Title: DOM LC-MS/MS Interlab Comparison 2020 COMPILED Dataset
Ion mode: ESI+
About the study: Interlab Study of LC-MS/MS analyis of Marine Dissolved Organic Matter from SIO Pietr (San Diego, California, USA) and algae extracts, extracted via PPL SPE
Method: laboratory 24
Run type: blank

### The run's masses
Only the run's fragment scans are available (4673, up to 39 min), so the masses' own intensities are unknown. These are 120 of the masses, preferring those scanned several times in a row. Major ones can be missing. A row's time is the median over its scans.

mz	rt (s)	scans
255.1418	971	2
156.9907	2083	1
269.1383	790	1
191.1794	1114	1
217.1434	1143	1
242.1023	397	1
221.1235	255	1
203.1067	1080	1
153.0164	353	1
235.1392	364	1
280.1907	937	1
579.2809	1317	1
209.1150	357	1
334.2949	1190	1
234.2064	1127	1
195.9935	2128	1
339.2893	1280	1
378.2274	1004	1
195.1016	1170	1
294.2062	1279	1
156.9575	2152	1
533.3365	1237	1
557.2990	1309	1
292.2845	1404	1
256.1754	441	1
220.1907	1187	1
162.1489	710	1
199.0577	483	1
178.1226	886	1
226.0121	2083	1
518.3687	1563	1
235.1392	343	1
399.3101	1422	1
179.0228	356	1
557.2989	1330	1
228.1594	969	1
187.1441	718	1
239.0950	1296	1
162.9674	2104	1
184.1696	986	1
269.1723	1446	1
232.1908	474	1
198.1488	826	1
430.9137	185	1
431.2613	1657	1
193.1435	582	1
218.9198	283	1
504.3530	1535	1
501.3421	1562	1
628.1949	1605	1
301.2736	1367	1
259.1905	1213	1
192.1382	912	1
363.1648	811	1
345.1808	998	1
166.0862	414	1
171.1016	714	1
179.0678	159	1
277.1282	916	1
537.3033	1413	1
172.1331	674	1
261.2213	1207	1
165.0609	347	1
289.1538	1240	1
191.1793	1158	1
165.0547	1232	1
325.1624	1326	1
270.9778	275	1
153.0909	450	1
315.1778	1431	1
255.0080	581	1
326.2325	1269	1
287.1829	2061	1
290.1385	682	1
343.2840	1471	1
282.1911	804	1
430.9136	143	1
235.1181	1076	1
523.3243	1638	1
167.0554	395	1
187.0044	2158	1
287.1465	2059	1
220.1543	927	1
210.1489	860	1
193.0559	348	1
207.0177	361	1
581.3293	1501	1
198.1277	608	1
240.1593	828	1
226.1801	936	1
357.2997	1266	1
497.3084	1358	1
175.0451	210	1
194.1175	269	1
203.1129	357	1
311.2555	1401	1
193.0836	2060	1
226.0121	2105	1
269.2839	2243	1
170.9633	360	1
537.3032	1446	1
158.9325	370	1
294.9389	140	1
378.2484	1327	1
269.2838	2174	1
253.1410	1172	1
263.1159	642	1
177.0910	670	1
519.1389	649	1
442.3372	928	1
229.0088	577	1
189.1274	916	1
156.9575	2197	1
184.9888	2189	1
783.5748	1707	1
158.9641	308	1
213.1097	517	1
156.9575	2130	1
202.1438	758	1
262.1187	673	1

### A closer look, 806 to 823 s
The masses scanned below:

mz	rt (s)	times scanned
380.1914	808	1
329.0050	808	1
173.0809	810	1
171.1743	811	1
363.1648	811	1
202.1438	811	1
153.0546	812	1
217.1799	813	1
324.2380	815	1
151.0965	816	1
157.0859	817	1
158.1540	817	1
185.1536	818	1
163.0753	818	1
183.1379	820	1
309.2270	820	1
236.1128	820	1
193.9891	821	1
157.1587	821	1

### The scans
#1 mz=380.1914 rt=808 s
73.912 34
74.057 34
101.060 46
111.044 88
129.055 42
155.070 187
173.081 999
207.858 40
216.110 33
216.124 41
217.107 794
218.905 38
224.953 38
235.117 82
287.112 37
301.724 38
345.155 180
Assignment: [M+NH4]+ of C16H26O9, probably O=C(O)CCCCC(=O)OCCOCCOC(=O)CCCCC(=O)O. Class: Carboxylic acids and derivatives.
Peak formulas, by exact mass: m/z 345.155 C16H25O8+ loss of H2O + NH3; m/z 235.117 C10H19O6+; m/z 217.107 C10H17O5+; m/z 216.124 C10H18NO4+; m/z 173.081 C8H13O4+; m/z 155.070 C8H11O3+; m/z 129.055 C6H9O3+; m/z 111.044 C6H7O2+; m/z 101.060 C5H9O2+
Chance of each structure for C16H26O9 [M+NH4]+: O=C(O)CCCCC(=O)OCCOCCOC(=O)CCCCC(=O)O 78%; something else 22%

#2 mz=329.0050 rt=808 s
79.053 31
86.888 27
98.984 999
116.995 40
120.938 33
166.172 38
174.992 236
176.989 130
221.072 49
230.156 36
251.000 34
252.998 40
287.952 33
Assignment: Ion formula probably C9H19Cl3O4P+. What was isolated is the M+2 isotope of that ion.

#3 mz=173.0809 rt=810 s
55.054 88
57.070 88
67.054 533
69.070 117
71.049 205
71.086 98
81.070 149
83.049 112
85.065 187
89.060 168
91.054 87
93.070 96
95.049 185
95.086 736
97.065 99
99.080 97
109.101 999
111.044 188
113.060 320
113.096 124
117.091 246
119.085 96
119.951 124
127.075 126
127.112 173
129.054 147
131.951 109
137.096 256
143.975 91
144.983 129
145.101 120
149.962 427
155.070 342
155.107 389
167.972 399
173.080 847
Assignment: The ion is C8H13O4+.
Peak formulas, by exact mass: m/z 173.080 C8H13O4+ (precursor); m/z 155.070 C8H11O3+ loss of H2O; m/z 129.054 C6H9O3+ loss of C2H4O; m/z 127.075 C7H11O2+ loss of CH2O2; m/z 117.091 C6H13O2+ loss of C2O2; m/z 113.060 C6H9O2+ loss of C2H4O2; m/z 111.044 C6H7O2+ loss of C2H6O2; m/z 99.080 C6H11O+ loss of C2H2O3; m/z 97.065 C6H9O+ loss of C2H4O3; m/z 95.086 C7H11+ loss of CH2O4; m/z 95.049 C6H7O+ loss of C2H6O3; m/z 93.070 C7H9+ loss of CH4O4; m/z 91.054 C7H7+; m/z 89.060 C4H9O2+ loss of C4H4O2; m/z 85.065 C5H9O+ loss of C3H4O3; m/z 83.049 C5H7O+ loss of C3H6O3; m/z 81.070 C6H9+ loss of C2H4O4; m/z 71.086 C5H11+; m/z 71.049 C4H7O+; m/z 69.070 C5H9+; m/z 67.054 C5H7+; m/z 57.070 C4H9+; m/z 55.054 C4H7+

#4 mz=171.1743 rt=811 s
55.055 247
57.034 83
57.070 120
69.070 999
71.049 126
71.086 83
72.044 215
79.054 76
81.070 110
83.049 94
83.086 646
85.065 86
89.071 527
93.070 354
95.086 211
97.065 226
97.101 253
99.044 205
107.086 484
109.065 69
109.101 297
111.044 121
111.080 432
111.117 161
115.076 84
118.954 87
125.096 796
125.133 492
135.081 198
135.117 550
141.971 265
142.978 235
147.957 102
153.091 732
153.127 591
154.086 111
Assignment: Likely formula C11H22O ([M+H]+, ion C11H23O+).

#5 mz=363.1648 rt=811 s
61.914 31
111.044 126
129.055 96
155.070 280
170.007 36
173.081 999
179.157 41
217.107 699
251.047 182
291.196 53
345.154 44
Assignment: Appears at about the same time as scan 1, and together they fit one molecule, C16H26O9, as [M+NH4]+ there and [M+H]+ here. Tentatively O=C(O)CCCCC(=O)OCCOCCOC(=O)CCCCC(=O)O (C16H26O9, [M+H]+).
Peak formulas, by exact mass: m/z 345.154 C16H25O8+ loss of H2O; m/z 217.107 C10H17O5+; m/z 173.081 C8H13O4+; m/z 155.070 C8H11O3+; m/z 129.055 C6H9O3+; m/z 111.044 C6H7O2+
Chance of each structure for C16H26O9 [M+H]+: O=C(O)CCCCC(=O)OCCOCCOC(=O)CCCCC(=O)O 54%; something else 46%

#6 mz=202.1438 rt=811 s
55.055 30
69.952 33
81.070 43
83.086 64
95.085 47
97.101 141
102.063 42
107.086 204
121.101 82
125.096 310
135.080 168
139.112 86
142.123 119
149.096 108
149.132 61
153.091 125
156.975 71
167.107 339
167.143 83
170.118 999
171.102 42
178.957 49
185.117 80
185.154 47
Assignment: The ion is C10H20NO3+.
Peak formulas, by exact mass: m/z 185.117 C10H17O3+ loss of NH3; m/z 171.102 C9H15O3+ loss of CH5N; m/z 170.118 C9H16NO2+ loss of CH4O; m/z 167.107 C10H15O2+ loss of H2O + NH3; m/z 153.091 C9H13O2+; m/z 149.096 C10H13O+ loss of 2 H2O + NH3; m/z 142.123 C8H16NO+ loss of C2H4O2; m/z 139.112 C9H15O+ loss of CH5NO2; m/z 135.080 C9H11O+; m/z 125.096 C8H13O+ loss of C2H7NO2; m/z 121.101 C9H13+; m/z 107.086 C8H11+; m/z 97.101 C7H13+; m/z 95.085 C7H11+; m/z 83.086 C6H11+; m/z 81.070 C6H9+

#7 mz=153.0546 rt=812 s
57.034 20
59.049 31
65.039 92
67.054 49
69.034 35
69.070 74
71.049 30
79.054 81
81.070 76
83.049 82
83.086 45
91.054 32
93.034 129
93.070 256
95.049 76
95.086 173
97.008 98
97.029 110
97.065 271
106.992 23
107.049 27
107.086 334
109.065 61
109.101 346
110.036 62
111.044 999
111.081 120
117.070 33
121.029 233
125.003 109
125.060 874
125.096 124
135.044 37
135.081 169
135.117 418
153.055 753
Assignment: Likely formula C8H8O3 ([M+H]+, ion C8H9O3+).
Peak formulas, by exact mass: m/z 153.055 C8H9O3+ (precursor); m/z 125.060 C7H9O2+ loss of CO; m/z 121.029 C7H5O2+ loss of CH4O; m/z 111.044 C6H7O2+ loss of C2H2O; m/z 109.065 C7H9O+ loss of CO2; m/z 97.065 C6H9O+ loss of C2O2; m/z 97.029 C5H5O2+ loss of C3H4O; m/z 95.049 C6H7O+ loss of C2H2O2; m/z 93.034 C6H5O+ loss of C2H4O2; m/z 83.049 C5H7O+ loss of C3H2O2; m/z 81.070 C6H9+ loss of C2O3; m/z 79.054 C6H7+ loss of C2H2O3; m/z 69.070 C5H9+ loss of C3O3; m/z 67.054 C5H7+ loss of C3H2O3; m/z 65.039 C5H5+ loss of C3H4O3

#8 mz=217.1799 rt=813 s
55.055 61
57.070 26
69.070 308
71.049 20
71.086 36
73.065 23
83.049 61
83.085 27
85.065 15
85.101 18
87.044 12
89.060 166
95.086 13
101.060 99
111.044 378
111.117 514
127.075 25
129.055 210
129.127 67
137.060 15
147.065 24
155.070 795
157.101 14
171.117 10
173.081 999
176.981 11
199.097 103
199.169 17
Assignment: Likely formula C12H24O3 ([M+H]+, ion C12H25O3+).

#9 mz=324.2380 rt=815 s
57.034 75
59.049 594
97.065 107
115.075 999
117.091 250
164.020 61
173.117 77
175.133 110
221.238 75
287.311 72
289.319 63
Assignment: Likely formula C15H30O6 ([M+NH4]+, ion C15H34NO6+).
Peak formulas, by exact mass: m/z 175.133 C9H19O3+; m/z 173.117 C9H17O3+; m/z 117.091 C6H13O2+; m/z 115.075 C6H11O2+; m/z 97.065 C6H9O+; m/z 59.049 C3H7O+; m/z 57.034 C3H5O+

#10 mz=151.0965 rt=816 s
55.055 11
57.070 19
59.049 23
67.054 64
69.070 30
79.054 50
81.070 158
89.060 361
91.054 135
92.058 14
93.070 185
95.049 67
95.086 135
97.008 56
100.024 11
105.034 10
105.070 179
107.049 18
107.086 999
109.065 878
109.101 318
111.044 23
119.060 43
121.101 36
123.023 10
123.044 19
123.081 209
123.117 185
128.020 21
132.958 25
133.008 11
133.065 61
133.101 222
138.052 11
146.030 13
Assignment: Likely formula C6H14O4 ([M+H]+, ion C6H15O4+). Much of the strong signal is not assigned to this ion.

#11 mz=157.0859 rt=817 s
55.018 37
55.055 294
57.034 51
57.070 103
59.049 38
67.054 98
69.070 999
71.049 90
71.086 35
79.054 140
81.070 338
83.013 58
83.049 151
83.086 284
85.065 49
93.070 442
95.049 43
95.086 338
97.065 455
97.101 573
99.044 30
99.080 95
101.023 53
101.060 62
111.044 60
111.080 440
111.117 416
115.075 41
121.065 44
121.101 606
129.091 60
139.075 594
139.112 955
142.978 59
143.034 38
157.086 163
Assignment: Likely formula C8H12O3 ([M+H]+, ion C8H13O3+).
Peak formulas, by exact mass: m/z 157.086 C8H13O3+ (precursor); m/z 139.075 C8H11O2+ loss of H2O; m/z 129.091 C7H13O2+ loss of CO; m/z 121.065 C8H9O+ loss of 2 H2O; m/z 115.075 C6H11O2+ loss of C2H2O; m/z 111.080 C7H11O+ loss of CH2O2; m/z 111.044 C6H7O2+ loss of C2H6O; m/z 101.060 C5H9O2+ loss of C3H4O; m/z 101.023 C4H5O3+ loss of C4H8; m/z 99.080 C6H11O+ loss of C2H2O2; m/z 97.065 C6H9O+ loss of C2H4O2; m/z 95.086 C7H11+ loss of CH2O3; m/z 95.049 C6H7O+ loss of C2H6O2; m/z 93.070 C7H9+ loss of CH2O2 + H2O; m/z 85.065 C5H9O+ loss of C3H4O2; m/z 83.086 C6H11+ loss of C2H2O3; m/z 83.049 C5H7O+ loss of C3H6O2; m/z 83.013 C4H3O2+ loss of C4H10O; m/z 81.070 C6H9+ loss of C2H4O3; m/z 79.054 C6H7+ loss of C2H6O3; m/z 71.049 C4H7O+ loss of C4H6O2; m/z 69.070 C5H9+ loss of C3H4O3; m/z 67.054 C5H7+ loss of C3H6O3; m/z 57.070 C4H9+; m/z 57.034 C3H5O+; m/z 55.055 C4H7+

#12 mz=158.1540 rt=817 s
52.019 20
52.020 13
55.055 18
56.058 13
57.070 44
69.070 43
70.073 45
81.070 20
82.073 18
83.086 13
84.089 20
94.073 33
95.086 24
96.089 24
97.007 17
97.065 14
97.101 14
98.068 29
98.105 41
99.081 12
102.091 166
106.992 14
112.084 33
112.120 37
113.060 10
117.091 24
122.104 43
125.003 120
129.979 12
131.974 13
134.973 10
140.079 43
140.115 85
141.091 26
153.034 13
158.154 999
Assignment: Likely formula C9H19NO ([M+H]+, ion C9H20NO+).

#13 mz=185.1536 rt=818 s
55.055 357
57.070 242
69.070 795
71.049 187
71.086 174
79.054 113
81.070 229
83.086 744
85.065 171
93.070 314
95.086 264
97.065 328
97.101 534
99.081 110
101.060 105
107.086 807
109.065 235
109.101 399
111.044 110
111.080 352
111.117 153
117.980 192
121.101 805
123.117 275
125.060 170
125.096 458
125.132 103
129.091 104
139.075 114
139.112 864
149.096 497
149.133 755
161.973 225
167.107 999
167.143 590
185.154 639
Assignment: The ion is C11H21O2+.
Peak formulas, by exact mass: m/z 185.154 C11H21O2+ (precursor); m/z 167.143 C11H19O+ loss of H2O; m/z 149.133 C11H17+ loss of 2 H2O; m/z 139.112 C9H15O+ loss of C2H6O; m/z 129.091 C7H13O2+ loss of C4H8; m/z 125.132 C9H17+ loss of C2H4O2; m/z 125.096 C8H13O+ loss of C3H8O; m/z 123.117 C9H15+ loss of C2H6O2; m/z 121.101 C9H13+; m/z 111.117 C8H15+ loss of C3H6O2; m/z 111.080 C7H11O+ loss of C4H10O; m/z 109.101 C8H13+ loss of C3H8O2; m/z 107.086 C8H11+; m/z 101.060 C5H9O2+ loss of C6H12; m/z 99.081 C6H11O+ loss of C5H10O; m/z 97.101 C7H13+ loss of C4H8O2; m/z 97.065 C6H9O+ loss of C5H12O; m/z 95.086 C7H11+ loss of C4H10O2; m/z 93.070 C7H9+; m/z 85.065 C5H9O+; m/z 83.086 C6H11+; m/z 81.070 C6H9+; m/z 79.054 C6H7+; m/z 71.086 C5H11+; m/z 71.049 C4H7O+; m/z 69.070 C5H9+; m/z 57.070 C4H9+; m/z 55.055 C4H7+

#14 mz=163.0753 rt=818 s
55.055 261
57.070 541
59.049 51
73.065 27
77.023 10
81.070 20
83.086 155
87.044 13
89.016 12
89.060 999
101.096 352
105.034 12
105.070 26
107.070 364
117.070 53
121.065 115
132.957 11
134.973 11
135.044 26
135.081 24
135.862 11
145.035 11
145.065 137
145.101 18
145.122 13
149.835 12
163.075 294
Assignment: The ion is C10H11O2+.

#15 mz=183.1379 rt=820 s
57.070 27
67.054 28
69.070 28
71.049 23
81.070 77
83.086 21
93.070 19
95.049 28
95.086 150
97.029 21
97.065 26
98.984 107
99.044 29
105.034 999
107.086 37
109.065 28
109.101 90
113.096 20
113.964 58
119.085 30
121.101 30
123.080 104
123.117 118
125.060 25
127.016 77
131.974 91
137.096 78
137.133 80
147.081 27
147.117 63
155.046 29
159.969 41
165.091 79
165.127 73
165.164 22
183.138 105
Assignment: Likely formula C11H18O2 ([M+H]+, ion C11H19O2+). Much of the strong signal is not assigned to this ion.

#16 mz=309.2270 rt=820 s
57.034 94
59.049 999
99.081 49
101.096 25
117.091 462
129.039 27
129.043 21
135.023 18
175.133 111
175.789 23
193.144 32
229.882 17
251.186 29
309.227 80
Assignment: Likely formula C15H32O6 ([M+H]+, ion C15H33O6+). Class: Organooxygen compounds.
Peak formulas, by exact mass: m/z 309.227 C15H33O6+ (precursor); m/z 175.133 C9H19O3+; m/z 117.091 C6H13O2+; m/z 99.081 C6H11O+; m/z 59.049 C3H7O+; m/z 57.034 C3H5O+
Chance of each structure for C15H32O6 [M+H]+: PPG (5), CC(O)COC(C)COC(C)COC(C)COC(C)CO 28%; CC(O)COCC(C)OC(C)COCC(C)OC(C)CO 8%; CC(O)COC(C)COCC(C)OCC(C)OCC(C)O 4%; OCCCOCCCOCCCOCCCOCCCO 3%; something else 57%

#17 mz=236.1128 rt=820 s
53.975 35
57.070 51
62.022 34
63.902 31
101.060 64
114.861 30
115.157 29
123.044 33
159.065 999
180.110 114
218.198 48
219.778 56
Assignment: [M+NH4]+ of C9H14O6; a weak lead is triacetin, CC(=O)OCC(COC(C)=O)OC(C)=O or something close to it.
Peak formulas, by exact mass: m/z 159.065 C7H11O4+ loss of C2H7NO2; m/z 101.060 C5H9O2+; m/z 57.070 C4H9+
Chance of each structure for C9H14O6 [M+NH4]+: triacetin, CC(=O)OCC(COC(C)=O)OC(C)=O 39%; 1,1-diacetyloxypropan-2-yl acetate, CC(=O)OC(C)C(OC(C)=O)OC(C)=O 8%; something else 53%

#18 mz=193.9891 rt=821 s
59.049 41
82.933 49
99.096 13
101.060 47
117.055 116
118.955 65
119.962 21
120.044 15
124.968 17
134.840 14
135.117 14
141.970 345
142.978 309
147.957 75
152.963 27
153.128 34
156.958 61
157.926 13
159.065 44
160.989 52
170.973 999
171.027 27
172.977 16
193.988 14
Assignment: Reads as inorganic or metal-containing ion.

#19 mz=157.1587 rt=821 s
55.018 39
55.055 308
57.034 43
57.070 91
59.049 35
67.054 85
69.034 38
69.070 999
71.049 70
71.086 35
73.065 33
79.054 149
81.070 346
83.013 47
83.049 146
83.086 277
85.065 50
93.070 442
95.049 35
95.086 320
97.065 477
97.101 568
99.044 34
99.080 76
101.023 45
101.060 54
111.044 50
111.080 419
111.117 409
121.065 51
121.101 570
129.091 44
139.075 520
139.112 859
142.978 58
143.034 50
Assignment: Likely formula C10H20O ([M+H]+, ion C10H21O+).

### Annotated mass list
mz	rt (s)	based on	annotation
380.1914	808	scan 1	likely O=C(O)CCCCC(=O)OCCOCCOC(=O)CCCCC(=O)O, C16H26O9 [M+NH4]+, usually a lab contaminant
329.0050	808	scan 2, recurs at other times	perhaps an isotope peak of C9H19Cl3O4P+ (perhaps background, or a peak's tail)
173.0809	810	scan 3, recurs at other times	C8H13O4+ (perhaps background, or a peak's tail)
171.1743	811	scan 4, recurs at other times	probably C11H22O [M+H]+ (perhaps background, or a peak's tail)
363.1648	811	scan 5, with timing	probably [M+H]+ of the molecule that gives 380.1914 (likely O=C(O)CCCCC(=O)OCCOCCOC(=O)CCCCC(=O)O), usually a lab contaminant
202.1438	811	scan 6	C10H20NO3+
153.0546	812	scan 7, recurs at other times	probably C8H8O3 [M+H]+ (perhaps background, or a peak's tail)
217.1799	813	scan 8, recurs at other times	probably C12H24O3 [M+H]+ (perhaps background, or a peak's tail)
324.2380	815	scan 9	probably C15H30O6 [M+NH4]+
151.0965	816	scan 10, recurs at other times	probably C6H14O4 [M+H]+ (the spectrum may be mixed) (perhaps background, or a peak's tail)
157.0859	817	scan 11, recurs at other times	probably C8H12O3 [M+H]+ (perhaps background, or a peak's tail)
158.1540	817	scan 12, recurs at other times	probably C9H19NO [M+H]+ (perhaps background, or a peak's tail)
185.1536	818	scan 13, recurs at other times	C11H21O2+ (perhaps background, or a peak's tail)
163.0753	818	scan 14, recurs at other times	probably C10H11O2+ (perhaps background, or a peak's tail)
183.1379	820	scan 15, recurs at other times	probably C11H18O2 [M+H]+ (the spectrum may be mixed) (perhaps background, or a peak's tail)
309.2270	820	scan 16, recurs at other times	probably C15H32O6 [M+H]+ (perhaps background, or a peak's tail)
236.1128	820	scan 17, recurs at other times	tentatively triacetin or an isomer, C9H14O6 [M+NH4]+ (perhaps background, or a peak's tail)
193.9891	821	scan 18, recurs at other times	probably an inorganic or metal-containing ion (perhaps background, or a peak's tail)
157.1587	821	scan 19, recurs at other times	probably C10H20O [M+H]+ (perhaps background, or a peak's tail)

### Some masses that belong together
- At 808 s, 2 masses probably come from one molecule, likely O=C(O)CCCCC(=O)OCCOCCOC(=O)CCCCC(=O)O (C16H26O9), usually a lab contaminant: 380.1914 [M+NH4]+ and 363.1648 [M+H]+.